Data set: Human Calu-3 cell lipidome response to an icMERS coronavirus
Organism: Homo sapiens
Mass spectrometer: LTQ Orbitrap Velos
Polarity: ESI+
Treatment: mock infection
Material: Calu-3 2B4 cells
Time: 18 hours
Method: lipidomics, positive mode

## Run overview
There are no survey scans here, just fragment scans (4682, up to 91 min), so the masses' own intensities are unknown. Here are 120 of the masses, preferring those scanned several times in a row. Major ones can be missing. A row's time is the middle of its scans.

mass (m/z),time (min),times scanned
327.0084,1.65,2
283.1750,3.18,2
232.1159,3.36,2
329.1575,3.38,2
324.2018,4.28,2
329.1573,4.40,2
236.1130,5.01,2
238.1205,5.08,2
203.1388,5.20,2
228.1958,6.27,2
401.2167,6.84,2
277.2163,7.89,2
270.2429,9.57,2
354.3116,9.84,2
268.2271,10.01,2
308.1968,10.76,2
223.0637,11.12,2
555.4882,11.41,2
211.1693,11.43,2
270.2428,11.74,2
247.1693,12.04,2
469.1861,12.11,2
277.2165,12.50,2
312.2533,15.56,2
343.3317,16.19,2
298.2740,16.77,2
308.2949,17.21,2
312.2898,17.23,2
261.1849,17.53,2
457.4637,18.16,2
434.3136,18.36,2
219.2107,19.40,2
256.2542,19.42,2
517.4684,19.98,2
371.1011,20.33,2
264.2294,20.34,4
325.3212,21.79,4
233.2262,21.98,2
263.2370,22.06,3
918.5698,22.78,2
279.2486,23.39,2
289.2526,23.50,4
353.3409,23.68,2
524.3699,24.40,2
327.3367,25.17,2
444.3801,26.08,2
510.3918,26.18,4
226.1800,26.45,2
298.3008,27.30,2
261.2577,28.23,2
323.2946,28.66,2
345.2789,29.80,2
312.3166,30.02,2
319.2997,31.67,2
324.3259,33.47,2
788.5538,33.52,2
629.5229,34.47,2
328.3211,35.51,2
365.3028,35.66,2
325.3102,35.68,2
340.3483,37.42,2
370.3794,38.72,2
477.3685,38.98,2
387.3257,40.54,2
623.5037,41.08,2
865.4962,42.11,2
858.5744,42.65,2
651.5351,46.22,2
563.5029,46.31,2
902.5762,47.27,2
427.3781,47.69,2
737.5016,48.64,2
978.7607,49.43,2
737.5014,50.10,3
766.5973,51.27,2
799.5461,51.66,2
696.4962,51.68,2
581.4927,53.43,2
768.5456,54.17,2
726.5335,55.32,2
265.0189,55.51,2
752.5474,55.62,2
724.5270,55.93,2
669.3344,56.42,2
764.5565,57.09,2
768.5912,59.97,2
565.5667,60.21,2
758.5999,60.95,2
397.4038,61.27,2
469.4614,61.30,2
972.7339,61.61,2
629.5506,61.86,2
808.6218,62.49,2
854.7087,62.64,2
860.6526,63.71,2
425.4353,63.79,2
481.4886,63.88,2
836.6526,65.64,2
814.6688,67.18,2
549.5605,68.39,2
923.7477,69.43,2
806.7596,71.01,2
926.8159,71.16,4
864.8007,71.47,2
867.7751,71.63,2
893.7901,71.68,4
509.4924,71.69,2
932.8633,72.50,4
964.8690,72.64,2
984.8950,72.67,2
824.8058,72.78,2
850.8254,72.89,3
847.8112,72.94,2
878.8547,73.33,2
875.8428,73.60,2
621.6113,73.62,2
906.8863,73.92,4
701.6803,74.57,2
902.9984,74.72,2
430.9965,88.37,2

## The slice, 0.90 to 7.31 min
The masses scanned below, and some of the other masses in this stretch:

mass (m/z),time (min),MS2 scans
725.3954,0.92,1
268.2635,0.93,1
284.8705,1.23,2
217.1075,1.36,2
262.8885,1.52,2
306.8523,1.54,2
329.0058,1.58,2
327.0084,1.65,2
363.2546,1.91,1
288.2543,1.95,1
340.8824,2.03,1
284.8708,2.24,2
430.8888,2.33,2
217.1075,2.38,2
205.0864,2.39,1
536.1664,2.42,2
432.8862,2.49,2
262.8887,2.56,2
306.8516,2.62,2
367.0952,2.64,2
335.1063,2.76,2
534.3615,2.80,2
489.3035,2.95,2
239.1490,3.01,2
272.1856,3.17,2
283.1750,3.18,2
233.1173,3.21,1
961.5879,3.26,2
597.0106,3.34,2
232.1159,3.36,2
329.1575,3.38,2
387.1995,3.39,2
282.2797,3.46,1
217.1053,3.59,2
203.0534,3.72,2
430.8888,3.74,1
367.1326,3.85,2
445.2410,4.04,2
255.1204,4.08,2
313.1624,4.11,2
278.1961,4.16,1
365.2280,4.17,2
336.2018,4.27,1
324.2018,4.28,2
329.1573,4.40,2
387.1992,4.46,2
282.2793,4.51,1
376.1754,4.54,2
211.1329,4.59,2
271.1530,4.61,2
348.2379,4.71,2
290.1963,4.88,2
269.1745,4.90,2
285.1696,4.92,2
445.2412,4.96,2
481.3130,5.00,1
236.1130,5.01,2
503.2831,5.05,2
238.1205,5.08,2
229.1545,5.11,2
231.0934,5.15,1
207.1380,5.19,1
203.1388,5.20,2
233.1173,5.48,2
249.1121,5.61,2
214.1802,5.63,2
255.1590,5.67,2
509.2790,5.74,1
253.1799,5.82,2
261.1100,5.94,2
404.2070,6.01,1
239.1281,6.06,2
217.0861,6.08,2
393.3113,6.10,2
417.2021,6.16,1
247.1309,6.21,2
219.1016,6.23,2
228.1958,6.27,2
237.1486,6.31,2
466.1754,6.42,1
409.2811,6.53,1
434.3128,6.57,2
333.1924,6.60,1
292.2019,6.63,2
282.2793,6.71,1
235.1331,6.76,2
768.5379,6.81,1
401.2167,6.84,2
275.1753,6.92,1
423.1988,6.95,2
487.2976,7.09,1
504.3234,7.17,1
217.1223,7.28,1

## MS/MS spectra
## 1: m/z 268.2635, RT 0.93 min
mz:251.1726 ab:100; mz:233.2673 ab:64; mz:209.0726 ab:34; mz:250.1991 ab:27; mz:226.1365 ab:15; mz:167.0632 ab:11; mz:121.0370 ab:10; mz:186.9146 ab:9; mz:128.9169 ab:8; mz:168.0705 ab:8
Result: Ion formula probably C17H34NO+. This scan alone may not settle the call. Some main peaks are unassigned, so the spectrum may be mixed.

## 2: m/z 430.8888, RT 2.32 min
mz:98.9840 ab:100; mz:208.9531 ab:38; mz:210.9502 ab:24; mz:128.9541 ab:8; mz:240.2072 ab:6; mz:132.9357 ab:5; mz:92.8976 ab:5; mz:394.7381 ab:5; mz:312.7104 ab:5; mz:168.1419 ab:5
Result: Likely inorganic or metal-containing ion. (p = 0.80)

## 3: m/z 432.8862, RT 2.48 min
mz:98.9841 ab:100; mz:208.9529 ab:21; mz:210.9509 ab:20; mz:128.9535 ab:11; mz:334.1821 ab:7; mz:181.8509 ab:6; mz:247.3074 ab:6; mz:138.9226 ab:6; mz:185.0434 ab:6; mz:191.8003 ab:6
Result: Likely inorganic or metal-containing ion. (p = 0.80)

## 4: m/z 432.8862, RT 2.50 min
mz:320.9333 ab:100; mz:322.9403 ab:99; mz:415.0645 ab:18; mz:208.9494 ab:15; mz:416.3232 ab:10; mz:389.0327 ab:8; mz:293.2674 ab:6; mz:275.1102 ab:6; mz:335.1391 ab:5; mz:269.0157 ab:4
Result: Likely inorganic or metal-containing ion. This scan alone may not settle the call. (p = 0.78)

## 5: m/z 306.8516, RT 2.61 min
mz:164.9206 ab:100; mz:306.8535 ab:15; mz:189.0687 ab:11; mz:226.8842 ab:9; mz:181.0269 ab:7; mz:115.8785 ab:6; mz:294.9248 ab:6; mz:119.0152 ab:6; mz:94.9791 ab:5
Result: Likely inorganic or metal-containing ion. (p = 0.80)

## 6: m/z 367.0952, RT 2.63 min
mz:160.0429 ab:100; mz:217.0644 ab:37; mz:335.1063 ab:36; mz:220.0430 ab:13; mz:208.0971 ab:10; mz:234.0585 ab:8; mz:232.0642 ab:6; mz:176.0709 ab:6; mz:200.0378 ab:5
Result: Ranked ion formulas (unconfirmed): C16H19N2O6S+, score 0.52. Top candidate: [M+H]+ of C16H18N2O6S. Assuming C16H19N2O6S+: fragments: 234.0585 C12H12NO2S+, 232.0642 C9H14NO4S+, 220.0430 C11H10NO2S+, 217.0644 C8H13N2O3S+, 208.0971 C11H14NO3+, 200.0378 C8H10NO3S+, 176.0709 C10H10NO2+, 160.0429 C6H10NO2S+.

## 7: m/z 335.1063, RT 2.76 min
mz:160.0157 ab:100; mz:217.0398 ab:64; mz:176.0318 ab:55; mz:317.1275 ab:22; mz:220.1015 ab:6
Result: [M+H]+ of C16H18N2O4S; probably Penicillin G, CC1(C)SC2C(NC(=O)Cc3ccccc3)C(=O)N2C1C(=O)O or a near isomer. (p = 0.86) Likely class: Peptidomimetics. This scan alone may not settle the call.

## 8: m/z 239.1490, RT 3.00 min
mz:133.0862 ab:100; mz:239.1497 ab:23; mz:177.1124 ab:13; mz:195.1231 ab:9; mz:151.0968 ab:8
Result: Tentatively pentaethylene glycol, OCCOCCOCCOCCOCCO (C10H22O6, [M+H]+). (p = 0.68). Likely class: Organooxygen compounds.
Candidates for C10H22O6 [M+H]+, with the chance of each:
  0.68 pentaethylene glycol, OCCOCCOCCOCCOCCO
  0.32 none of these
Peak assignments:
  239.1497: precursor
  195.1231: C8H19O5+ (C2H4O lost)
  177.1124: C8H17O4+ (C2H6O2 lost)
  151.0968: C6H15O4+ (C4H8O2 lost)
  133.0862: C6H13O3+

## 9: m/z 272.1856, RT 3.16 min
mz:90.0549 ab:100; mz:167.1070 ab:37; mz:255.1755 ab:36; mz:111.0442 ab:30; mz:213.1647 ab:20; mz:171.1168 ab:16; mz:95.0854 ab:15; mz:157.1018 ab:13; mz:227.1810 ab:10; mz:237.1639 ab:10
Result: Ion formula probably C14H26NO4+. This scan alone may not settle the call. (p = 0.83).
Peak assignments:
  171.1168: C13H15+
  167.1070: C10H15O2+
  157.1018: C12H13+
  111.0442: C6H7O2+
  95.0854: C7H11+
  90.0549: C3H8NO2+

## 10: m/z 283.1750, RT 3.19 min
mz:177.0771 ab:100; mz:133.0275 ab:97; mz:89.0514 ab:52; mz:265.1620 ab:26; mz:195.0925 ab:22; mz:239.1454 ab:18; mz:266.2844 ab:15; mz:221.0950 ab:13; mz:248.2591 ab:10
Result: Ion formula probably C12H27O7+. This scan alone may not settle the call. Some main peaks are unassigned, so the spectrum may be mixed.

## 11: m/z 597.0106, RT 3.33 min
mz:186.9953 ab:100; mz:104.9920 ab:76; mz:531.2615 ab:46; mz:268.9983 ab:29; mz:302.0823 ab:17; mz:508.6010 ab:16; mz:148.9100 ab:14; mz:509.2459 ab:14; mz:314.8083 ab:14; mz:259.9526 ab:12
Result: Likely salt cluster ion: C14H21O14Na8+. (p = 0.92)

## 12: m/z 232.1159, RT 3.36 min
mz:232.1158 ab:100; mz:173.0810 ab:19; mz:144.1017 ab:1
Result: Tentatively bis-tris, OCCN(CCO)C(CO)(CO)CO (C8H19NO5, [M+Na]+). (p = 0.59). Likely class: Organonitrogen compounds. Another ion of the same compound would help confirm this.
Peak assignments:
  232.1158: precursor
  173.0810: C8H13O4+
  144.1017: C7H14NO2+

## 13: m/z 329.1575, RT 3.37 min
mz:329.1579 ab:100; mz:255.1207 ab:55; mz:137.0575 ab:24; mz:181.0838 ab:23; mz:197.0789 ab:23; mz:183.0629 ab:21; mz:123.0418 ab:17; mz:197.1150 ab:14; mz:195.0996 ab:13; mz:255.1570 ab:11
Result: Neutral losses: C2H2O3 to 255.1570, C5H8O4 to 197.1150. Ranked ion formulas (unconfirmed): C14H26NaO7+, score 0.10.

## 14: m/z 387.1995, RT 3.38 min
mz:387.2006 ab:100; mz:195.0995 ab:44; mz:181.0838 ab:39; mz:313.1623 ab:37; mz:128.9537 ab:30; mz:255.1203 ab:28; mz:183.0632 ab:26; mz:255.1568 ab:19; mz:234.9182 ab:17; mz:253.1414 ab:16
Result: C17H32NaO8+; most likely C17H32O8 as [M+Na]+. No structure assigned. This scan alone may not settle the call. (p = 0.78).
Peak assignments:
  387.2006: precursor
  313.1623: C14H26NaO6+ (C3H6O2 lost)
  255.1568: C12H24NaO4+
  255.1203: C11H20NaO5+
  253.1414: C12H22NaO4+
  195.0995: C9H16NaO3+
  183.0632: C7H12NaO4+
  181.0838: C8H14NaO3+

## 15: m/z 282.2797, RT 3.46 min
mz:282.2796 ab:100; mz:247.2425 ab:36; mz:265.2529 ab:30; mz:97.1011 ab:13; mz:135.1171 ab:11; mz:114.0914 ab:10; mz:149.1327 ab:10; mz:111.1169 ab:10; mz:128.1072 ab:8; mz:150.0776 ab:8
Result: C18H35NO, seen as [M+H]+: FA 18:1 amide. (fatty acid amide).
Peak assignments:
  282.2796: precursor
  265.2529: C18H33O+ (NH3 lost)
  247.2425: C18H31+ (H2O + NH3 lost)
  149.1327: C11H17+
  135.1171: C10H15+
  128.1072: C7H14NO+
  114.0914: C6H12NO+
  111.1169: C8H15+
  97.1011: C7H13+

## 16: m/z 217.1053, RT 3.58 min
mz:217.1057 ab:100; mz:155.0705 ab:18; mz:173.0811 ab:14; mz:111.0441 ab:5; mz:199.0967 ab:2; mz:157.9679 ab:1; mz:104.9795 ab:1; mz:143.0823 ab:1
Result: Ion formula probably C9H14N4NaO+. This scan alone may not settle the call.

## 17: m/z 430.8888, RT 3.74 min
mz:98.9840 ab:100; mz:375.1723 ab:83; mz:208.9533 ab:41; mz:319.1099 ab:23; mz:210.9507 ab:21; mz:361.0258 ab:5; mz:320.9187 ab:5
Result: Likely inorganic or metal-containing ion. This scan alone may not settle the call. (p = 0.78)

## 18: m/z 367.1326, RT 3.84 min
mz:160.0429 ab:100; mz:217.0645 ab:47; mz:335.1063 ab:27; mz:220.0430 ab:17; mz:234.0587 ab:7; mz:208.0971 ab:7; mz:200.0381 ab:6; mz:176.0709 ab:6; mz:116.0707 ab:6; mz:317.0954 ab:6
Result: [M+H]+ of C17H22N2O5S, probably COC(=O)C(NC(=O)Cc1ccccc1)C1NC(C(=O)O)C(C)(C)S1. (p = 0.72). Likely class: Carboxylic acids and derivatives.
Candidates for C17H22N2O5S [M+H]+, with the chance of each:
  0.72 COC(=O)C(NC(=O)Cc1ccccc1)C1NC(C(=O)O)C(C)(C)S1
  0.28 none of these
Peak assignments:
  335.1063: C16H19N2O4S+ (CH4O lost)
  317.0954: C16H17N2O3S+
  234.0587: C12H12NO2S+
  220.0430: C11H10NO2S+
  208.0971: C11H14NO3+ (*C(NC(=O)Cc1ccccc1)C(=O)OC)
  200.0381: C8H10NO3S+
  176.0709: C10H10NO2+
  160.0429: C6H10NO2S+ (*C1NC(C(=O)O)C(C)(C)S1)
  116.0707: C5H10NO2+

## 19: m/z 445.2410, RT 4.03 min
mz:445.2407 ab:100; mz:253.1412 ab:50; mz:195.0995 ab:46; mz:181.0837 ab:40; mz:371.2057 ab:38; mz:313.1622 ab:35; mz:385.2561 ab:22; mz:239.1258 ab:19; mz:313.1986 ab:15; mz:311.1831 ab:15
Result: Ion formula probably C20H38NaO9+. (p = 0.69).
Peak assignments:
  445.2407: precursor
  313.1986: C15H30NaO5+
  313.1622: C14H26NaO6+
  311.1831: C15H28NaO5+
  253.1412: C12H22NaO4+
  239.1258: C11H20NaO4+
  195.0995: C9H16NaO3+
  181.0837: C8H14NaO3+

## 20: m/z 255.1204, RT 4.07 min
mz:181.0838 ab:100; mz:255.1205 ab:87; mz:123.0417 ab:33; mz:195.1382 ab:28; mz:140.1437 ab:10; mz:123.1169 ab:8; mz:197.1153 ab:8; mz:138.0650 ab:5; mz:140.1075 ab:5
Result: Ion formula probably C11H20NaO5+. (p = 0.65).
Peak assignments:
  255.1205: precursor
  197.1153: C9H18NaO3+ (C2H2O2 lost)
  181.0838: C8H14NaO3+ (C3H6O2 lost)
  123.1169: C9H15+
  123.0417: C5H8NaO2+

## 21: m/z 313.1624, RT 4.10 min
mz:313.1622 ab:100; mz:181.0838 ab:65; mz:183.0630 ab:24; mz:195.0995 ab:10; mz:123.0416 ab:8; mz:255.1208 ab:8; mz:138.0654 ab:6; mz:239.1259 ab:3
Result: C14H26NaO6+; most likely C14H26O6 as [M+Na]+. No structure assigned. (p = 0.88).
Peak assignments:
  313.1622: precursor
  255.1208: C11H20NaO5+ (C3H6O lost)
  239.1259: C11H20NaO4+ (C3H6O2 lost)
  195.0995: C9H16NaO3+
  183.0630: C7H12NaO4+
  181.0838: C8H14NaO3+
  123.0416: C5H8NaO2+

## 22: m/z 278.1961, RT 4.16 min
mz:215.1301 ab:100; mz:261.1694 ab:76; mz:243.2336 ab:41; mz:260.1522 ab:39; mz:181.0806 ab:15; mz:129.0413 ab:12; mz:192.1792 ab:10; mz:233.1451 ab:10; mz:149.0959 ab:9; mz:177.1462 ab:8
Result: Neutral losses: NH3 to 261.1694.

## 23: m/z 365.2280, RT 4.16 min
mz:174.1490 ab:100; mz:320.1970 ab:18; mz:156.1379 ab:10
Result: Fragments with one fitting formula: 174.1490 C9H20NO2+. Ranked ion formulas (unconfirmed): C16H33N2O7+, score 0.21.

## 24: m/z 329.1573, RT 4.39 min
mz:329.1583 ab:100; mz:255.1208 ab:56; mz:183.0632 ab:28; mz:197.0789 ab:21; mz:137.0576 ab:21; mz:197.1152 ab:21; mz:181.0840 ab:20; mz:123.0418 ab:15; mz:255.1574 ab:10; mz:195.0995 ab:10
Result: Neutral losses: C2H2O3 to 255.1574, C5H8O4 to 197.1152. Ranked ion formulas (unconfirmed): C14H26NaO7+, score 0.22.

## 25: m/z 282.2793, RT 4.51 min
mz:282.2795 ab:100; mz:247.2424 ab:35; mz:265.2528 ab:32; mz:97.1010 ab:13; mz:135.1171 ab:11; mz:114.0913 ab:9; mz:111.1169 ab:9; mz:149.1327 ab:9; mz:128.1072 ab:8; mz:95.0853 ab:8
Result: FA 18:1 amide, C18H35NO, [M+H]+ (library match). Compound class: fatty acid amide.
Peak assignments:
  282.2795: precursor
  265.2528: C18H33O+ (NH3 lost)
  247.2424: C18H31+ (H2O + NH3 lost)
  149.1327: C11H17+
  135.1171: C10H15+
  128.1072: C7H14NO+
  114.0913: C6H12NO+
  111.1169: C8H15+
  97.1010: C7H13+
  95.0853: C7H11+

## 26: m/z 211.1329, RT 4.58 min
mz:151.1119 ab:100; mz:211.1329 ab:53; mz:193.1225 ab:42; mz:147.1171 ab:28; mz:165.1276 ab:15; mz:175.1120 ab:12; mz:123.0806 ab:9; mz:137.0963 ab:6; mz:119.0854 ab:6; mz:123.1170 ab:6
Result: C12H19O3+; most likely C12H18O3 as [M+H]+. No structure assigned. (p = 0.96). Likely class: Lactones.
Candidates for C12H18O3 [M+H]+, with the chance of each:
  0.24 Jasmonic acid, CCC=CCC1C(=O)CCC1CC(=O)O
  0.09 9-ethyl-6,12-dioxatricyclo[7.2.1.01,7]dodecan-5-one, CCC12CCC3(CCCC(=O)OC3C1)O2
  0.04 4a,7,7-trimethyl-4,6,8,8a-tetrahydro-3H-chromene-2,5-dione, CC1(C)CC(=O)C2(C)CCC(=O)OC2C1
  0.03 2,5'-dimethyl-5'-vinylhexahydro-2,2'-bifuran-5(2h)-one, C=CC1(C)CCC(C2(C)CCC(=O)O2)O1
  0.60 none of these
Peak assignments:
  211.1329: precursor
  193.1225: C12H17O2+ (H2O lost)
  175.1120: C12H15O+ (2 H2O lost)
  165.1276: C11H17O+ (CH2O2 lost)
  151.1119: C10H15O+ (C2H4O2 lost)
  147.1171: C11H15+ (CH2O2 + H2O lost)
  137.0963: C9H13O+ (C3H6O2 lost)
  123.1170: C9H15+ (C3H4O3 lost)
  123.0806: C8H11O+ (C4H8O2 lost)
  119.0854: C9H11+ (C3H8O3 lost)

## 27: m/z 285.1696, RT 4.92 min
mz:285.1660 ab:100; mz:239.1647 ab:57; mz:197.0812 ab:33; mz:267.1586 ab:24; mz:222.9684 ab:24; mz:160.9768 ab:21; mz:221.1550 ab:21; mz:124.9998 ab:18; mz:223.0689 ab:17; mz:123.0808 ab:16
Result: Composition C15H25O5+; not identified further. (p = 0.99).
Peak assignments:
  267.1586: C15H23O4+ (H2O lost)
  239.1647: C14H23O3+ (CH2O2 lost)
  197.0812: C10H13O4+ (C5H12O lost)
  123.0808: C8H11O+

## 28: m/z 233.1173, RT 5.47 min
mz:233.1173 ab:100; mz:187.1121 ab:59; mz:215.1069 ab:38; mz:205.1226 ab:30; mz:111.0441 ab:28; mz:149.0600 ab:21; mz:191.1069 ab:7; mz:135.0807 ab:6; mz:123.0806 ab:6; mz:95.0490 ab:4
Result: C14H17O3+; most likely C14H16O3 as [M+H]+. No structure assigned. (p = 0.70).
Peak assignments:
  233.1173: precursor
  215.1069: C14H15O2+ (H2O lost)
  205.1226: C13H17O2+ (CO lost)
  191.1069: C12H15O2+ (C2H2O lost)
  187.1121: C13H15O+ (CH2O2 lost)
  149.0600: C9H9O2+ (C5H8O lost)
  135.0807: C9H11O+ (C5H6O2 lost)
  123.0806: C8H11O+
  111.0441: C6H7O2+
  95.0490: C6H7O+

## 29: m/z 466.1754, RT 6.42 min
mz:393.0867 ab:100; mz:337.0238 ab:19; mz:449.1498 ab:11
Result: Ion formula probably C19H34NO8P2+. Another ion of the same compound would help confirm this. (p = 0.60).
Peak assignments:
  449.1498: C19H31O8P2+ (NH3 lost)
  393.0867: C15H23O8P2+ (C4H11N lost)
  337.0238: C11H15O8P2+

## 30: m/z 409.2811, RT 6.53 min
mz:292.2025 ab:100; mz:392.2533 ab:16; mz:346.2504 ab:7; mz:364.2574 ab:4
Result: Ion formula probably C21H37N4O4+. (p = 0.69).
Candidates for C21H36N4O4 [M+H]+, with the chance of each:
  0.13 CCCCCCCCCC(=O)NC(Cc1cnc[nH]1)C(=O)NC(C(=O)O)C(C)C (in silico)
  0.87 none of these
Peak assignments:
  392.2533: C21H34N3O4+ (NH3 lost)
  346.2504: C20H32N3O2+ (CH5NO2 lost)
  292.2025: C16H26N3O2+

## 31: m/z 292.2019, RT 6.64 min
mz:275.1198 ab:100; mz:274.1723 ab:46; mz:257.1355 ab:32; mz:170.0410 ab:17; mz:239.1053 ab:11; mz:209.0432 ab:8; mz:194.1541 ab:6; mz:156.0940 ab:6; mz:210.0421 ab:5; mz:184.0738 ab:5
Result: Ion formula probably C16H26N3O2+. This scan alone may not settle the call. Some main peaks are unassigned, so the spectrum may be mixed.

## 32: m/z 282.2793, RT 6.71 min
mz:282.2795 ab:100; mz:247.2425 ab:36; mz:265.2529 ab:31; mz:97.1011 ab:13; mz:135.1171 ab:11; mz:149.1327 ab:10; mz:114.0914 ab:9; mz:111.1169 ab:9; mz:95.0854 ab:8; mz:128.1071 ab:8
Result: Tentatively the lipid FA 18:1 amide (C18H35NO, [M+H]+). (p = 0.61).
Peak assignments:
  282.2795: precursor
  265.2529: C18H33O+ (NH3 lost)
  247.2425: C18H31+ (H2O + NH3 lost)
  149.1327: C11H17+
  135.1171: C10H15+
  128.1071: C7H14NO+
  114.0914: C6H12NO+
  111.1169: C8H15+
  97.1011: C7H13+
  95.0854: C7H11+

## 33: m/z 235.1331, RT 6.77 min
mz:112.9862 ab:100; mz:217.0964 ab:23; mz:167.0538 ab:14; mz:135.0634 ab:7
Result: Composition C14H19O3+; not identified further. This scan alone may not settle the call. Some main peaks are unassigned, so the spectrum may be mixed.

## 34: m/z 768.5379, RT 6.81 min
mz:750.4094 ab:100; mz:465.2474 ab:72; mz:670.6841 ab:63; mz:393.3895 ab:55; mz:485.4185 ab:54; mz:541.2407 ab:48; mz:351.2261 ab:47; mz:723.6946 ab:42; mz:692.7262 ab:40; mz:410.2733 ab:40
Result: Ion formula probably C42H70N7O6+. Another ion of the same compound would help confirm this. Some main peaks are unassigned, so the spectrum may be mixed.

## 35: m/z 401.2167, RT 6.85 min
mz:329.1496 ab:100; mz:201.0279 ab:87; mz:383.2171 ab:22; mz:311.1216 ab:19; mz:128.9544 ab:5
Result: Composition C20H33O8+; not identified further. This scan alone may not settle the call. Some main peaks are unassigned, so the spectrum may be mixed.

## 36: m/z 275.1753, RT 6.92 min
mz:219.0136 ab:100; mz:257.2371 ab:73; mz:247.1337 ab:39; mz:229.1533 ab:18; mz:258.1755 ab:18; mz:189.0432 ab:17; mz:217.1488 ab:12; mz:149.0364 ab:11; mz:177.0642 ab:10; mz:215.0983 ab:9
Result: Ion formula probably C16H23N2O2+. Another ion of the same compound would help confirm this.

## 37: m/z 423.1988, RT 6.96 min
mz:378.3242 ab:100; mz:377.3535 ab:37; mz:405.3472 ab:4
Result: Composition C20H32NaO8+; not identified further. Another ion of the same compound would help confirm this. Some main peaks are unassigned, so the spectrum may be mixed.

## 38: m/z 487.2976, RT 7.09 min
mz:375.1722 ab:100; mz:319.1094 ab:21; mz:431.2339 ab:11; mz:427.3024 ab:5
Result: Tentatively CC(C)(C)c1cc2c(c(C(C)(C)C)c1)OP(=O)(O)Oc1c(cc(C(C)(C)C)cc1C(C)(C)C)C2 (C29H43O4P, [M+H]+). (p = 0.53). Likely class: Organic phosphoric acids and derivatives.
Candidates for C29H43O4P [M+H]+, with the chance of each:
  0.53 CC(C)(C)c1cc2c(c(C(C)(C)C)c1)OP(=O)(O)Oc1c(cc(C(C)(C)C)cc1C(C)(C)C)C2
  0.04 CC(C)(C)c1ccc2c(C(C)(C)C)c1Cc1c(C(C)(C)C)ccc(c1C(C)(C)C)OP(=O)(O)O2
  0.04 COP1(=O)Oc2c(cc(C(C)(C)C)cc2C(C)(C)C)-c2cc(C(C)(C)C)cc(C(C)(C)C)c2O1
  0.04 CC(C)(C)c1cc2c(c(C(C)(C)C)c1)Cc1c(cc(C(C)(C)C)cc1C(C)(C)C)OP(=O)(O)O2
  0.35 none of these
Peak assignments:
  431.2339: C25H36O4P+ (C4H8 lost)
  375.1722: C21H28O4P+
  319.1094: C17H20O4P+

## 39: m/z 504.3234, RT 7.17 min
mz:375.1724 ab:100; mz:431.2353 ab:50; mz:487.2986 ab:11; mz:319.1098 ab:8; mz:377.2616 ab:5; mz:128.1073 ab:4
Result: Ion formula probably C29H47NO4P+. (p = 0.59).
Candidates for C29H43O4P [M+NH4]+, with the chance of each:
  0.47 CC(C)(C)c1cc2c(c(C(C)(C)C)c1)OP(=O)(O)Oc1c(cc(C(C)(C)C)cc1C(C)(C)C)C2
  0.53 none of these
Peak assignments:
  487.2986: C29H44O4P+ (NH3 lost)
  431.2353: C25H36O4P+ (C4H11N lost)
  375.1724: C21H28O4P+
  319.1098: C17H20O4P+

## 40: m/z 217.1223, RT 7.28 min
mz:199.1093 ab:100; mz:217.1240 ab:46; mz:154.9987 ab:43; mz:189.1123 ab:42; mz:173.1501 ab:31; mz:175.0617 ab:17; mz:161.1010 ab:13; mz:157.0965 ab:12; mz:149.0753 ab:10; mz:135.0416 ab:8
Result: Ion formula probably C14H17O2+. This scan alone may not settle the call. Some main peaks are unassigned, so the spectrum may be mixed.

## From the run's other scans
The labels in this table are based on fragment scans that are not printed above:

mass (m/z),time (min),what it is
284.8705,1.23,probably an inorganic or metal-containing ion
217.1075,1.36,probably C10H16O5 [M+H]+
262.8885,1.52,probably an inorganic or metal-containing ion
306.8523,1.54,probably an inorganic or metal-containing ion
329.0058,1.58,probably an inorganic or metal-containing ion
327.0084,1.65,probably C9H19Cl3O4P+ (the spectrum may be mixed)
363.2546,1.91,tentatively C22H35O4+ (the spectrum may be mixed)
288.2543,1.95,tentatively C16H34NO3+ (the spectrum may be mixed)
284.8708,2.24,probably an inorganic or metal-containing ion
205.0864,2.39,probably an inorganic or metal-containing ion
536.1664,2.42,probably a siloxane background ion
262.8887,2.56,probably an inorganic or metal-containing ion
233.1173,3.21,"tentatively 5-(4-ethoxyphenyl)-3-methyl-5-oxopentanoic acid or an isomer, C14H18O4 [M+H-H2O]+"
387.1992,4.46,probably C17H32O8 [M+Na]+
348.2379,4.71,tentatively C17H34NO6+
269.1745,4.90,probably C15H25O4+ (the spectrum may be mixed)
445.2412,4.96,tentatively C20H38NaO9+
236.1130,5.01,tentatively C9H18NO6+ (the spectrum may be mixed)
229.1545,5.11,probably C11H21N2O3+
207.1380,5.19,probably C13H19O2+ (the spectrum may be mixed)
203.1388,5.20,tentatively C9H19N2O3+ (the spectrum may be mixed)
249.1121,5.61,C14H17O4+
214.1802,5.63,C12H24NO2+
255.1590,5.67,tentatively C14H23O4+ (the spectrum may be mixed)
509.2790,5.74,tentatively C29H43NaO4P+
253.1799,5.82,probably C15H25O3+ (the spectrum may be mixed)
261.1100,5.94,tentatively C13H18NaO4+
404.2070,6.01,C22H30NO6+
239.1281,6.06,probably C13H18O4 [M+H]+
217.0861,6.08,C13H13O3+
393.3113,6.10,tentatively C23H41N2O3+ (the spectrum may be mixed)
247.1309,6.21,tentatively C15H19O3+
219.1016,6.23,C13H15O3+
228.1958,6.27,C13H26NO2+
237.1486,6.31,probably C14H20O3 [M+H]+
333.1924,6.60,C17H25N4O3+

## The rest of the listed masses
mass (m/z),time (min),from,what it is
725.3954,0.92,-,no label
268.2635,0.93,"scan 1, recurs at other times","tentatively C17H34NO+ (the spectrum may be mixed) (perhaps background, or a peak's tail)"
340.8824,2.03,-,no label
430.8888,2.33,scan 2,probably an inorganic or metal-containing ion
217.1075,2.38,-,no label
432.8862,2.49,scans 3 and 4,probably an inorganic or metal-containing ion
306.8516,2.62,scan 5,probably an inorganic or metal-containing ion
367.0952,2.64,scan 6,no label
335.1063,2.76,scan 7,"likely Penicillin G or an isomer, C16H18N2O4S [M+H]+"
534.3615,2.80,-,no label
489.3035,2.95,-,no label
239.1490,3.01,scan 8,"tentatively pentaethylene glycol, C10H22O6 [M+H]+, usually a lab contaminant"
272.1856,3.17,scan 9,tentatively C14H26NO4+
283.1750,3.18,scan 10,tentatively C12H27O7+ (the spectrum may be mixed)
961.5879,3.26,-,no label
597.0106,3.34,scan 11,probably a salt cluster ion
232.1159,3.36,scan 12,"tentatively bis-tris, C8H19NO5 [M+Na]+, usually a lab contaminant"
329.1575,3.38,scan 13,no label
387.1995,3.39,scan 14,probably C17H32O8 [M+Na]+
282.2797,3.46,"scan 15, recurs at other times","putatively FA 18:1 amide, C18H35NO [M+H]+, usually a lab contaminant (perhaps background, or a peak's tail)"
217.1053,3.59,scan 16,tentatively C9H14N4NaO+
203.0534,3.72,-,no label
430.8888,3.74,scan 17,probably an inorganic or metal-containing ion
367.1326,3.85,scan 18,"likely COC(=O)C(NC(=O)Cc1ccccc1)C1NC(C(=O)O)C(C)(C)S1, C17H22N2O5S [M+H]+"
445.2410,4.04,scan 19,tentatively C20H38NaO9+
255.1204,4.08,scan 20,tentatively C11H20NaO5+
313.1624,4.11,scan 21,probably C14H26O6 [M+Na]+
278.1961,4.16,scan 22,no label
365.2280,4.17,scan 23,no label
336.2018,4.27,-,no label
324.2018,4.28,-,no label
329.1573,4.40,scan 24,no label
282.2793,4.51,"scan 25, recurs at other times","putatively FA 18:1 amide, C18H35NO [M+H]+, usually a lab contaminant (perhaps background, or a peak's tail)"
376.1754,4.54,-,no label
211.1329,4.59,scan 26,probably C12H18O3 [M+H]+
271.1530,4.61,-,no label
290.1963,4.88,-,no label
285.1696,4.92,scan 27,C15H25O5+
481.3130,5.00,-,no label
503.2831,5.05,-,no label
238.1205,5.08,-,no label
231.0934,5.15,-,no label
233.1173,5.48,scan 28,probably C14H16O3 [M+H]+
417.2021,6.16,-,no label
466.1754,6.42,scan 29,tentatively C19H34NO8P2+
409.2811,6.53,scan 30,tentatively C21H37N4O4+
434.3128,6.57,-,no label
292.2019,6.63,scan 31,tentatively C16H26N3O2+ (the spectrum may be mixed)
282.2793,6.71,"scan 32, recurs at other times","tentatively FA 18:1 amide, C18H35NO [M+H]+, usually a lab contaminant (perhaps background, or a peak's tail)"
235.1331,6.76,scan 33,probably C14H19O3+ (the spectrum may be mixed)
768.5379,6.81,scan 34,tentatively C42H70N7O6+ (the spectrum may be mixed)
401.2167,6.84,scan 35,probably C20H33O8+ (the spectrum may be mixed)
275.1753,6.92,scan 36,tentatively C16H23N2O2+
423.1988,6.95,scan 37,probably C20H32NaO8+ (the spectrum may be mixed)
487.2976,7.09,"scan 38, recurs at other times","tentatively CC(C)(C)c1cc2c(c(C(C)(C)C)c1)OP(=O)(O)Oc1c(cc(C(C)(C)C)cc1C(C)(C)C)C2, C29H43O4P [M+H]+, usually a lab contaminant (perhaps background, or a peak's tail)"
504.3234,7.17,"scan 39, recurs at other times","tentatively C29H47NO4P+ (perhaps background, or a peak's tail)"
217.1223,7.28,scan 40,tentatively C14H17O2+ (the spectrum may be mixed)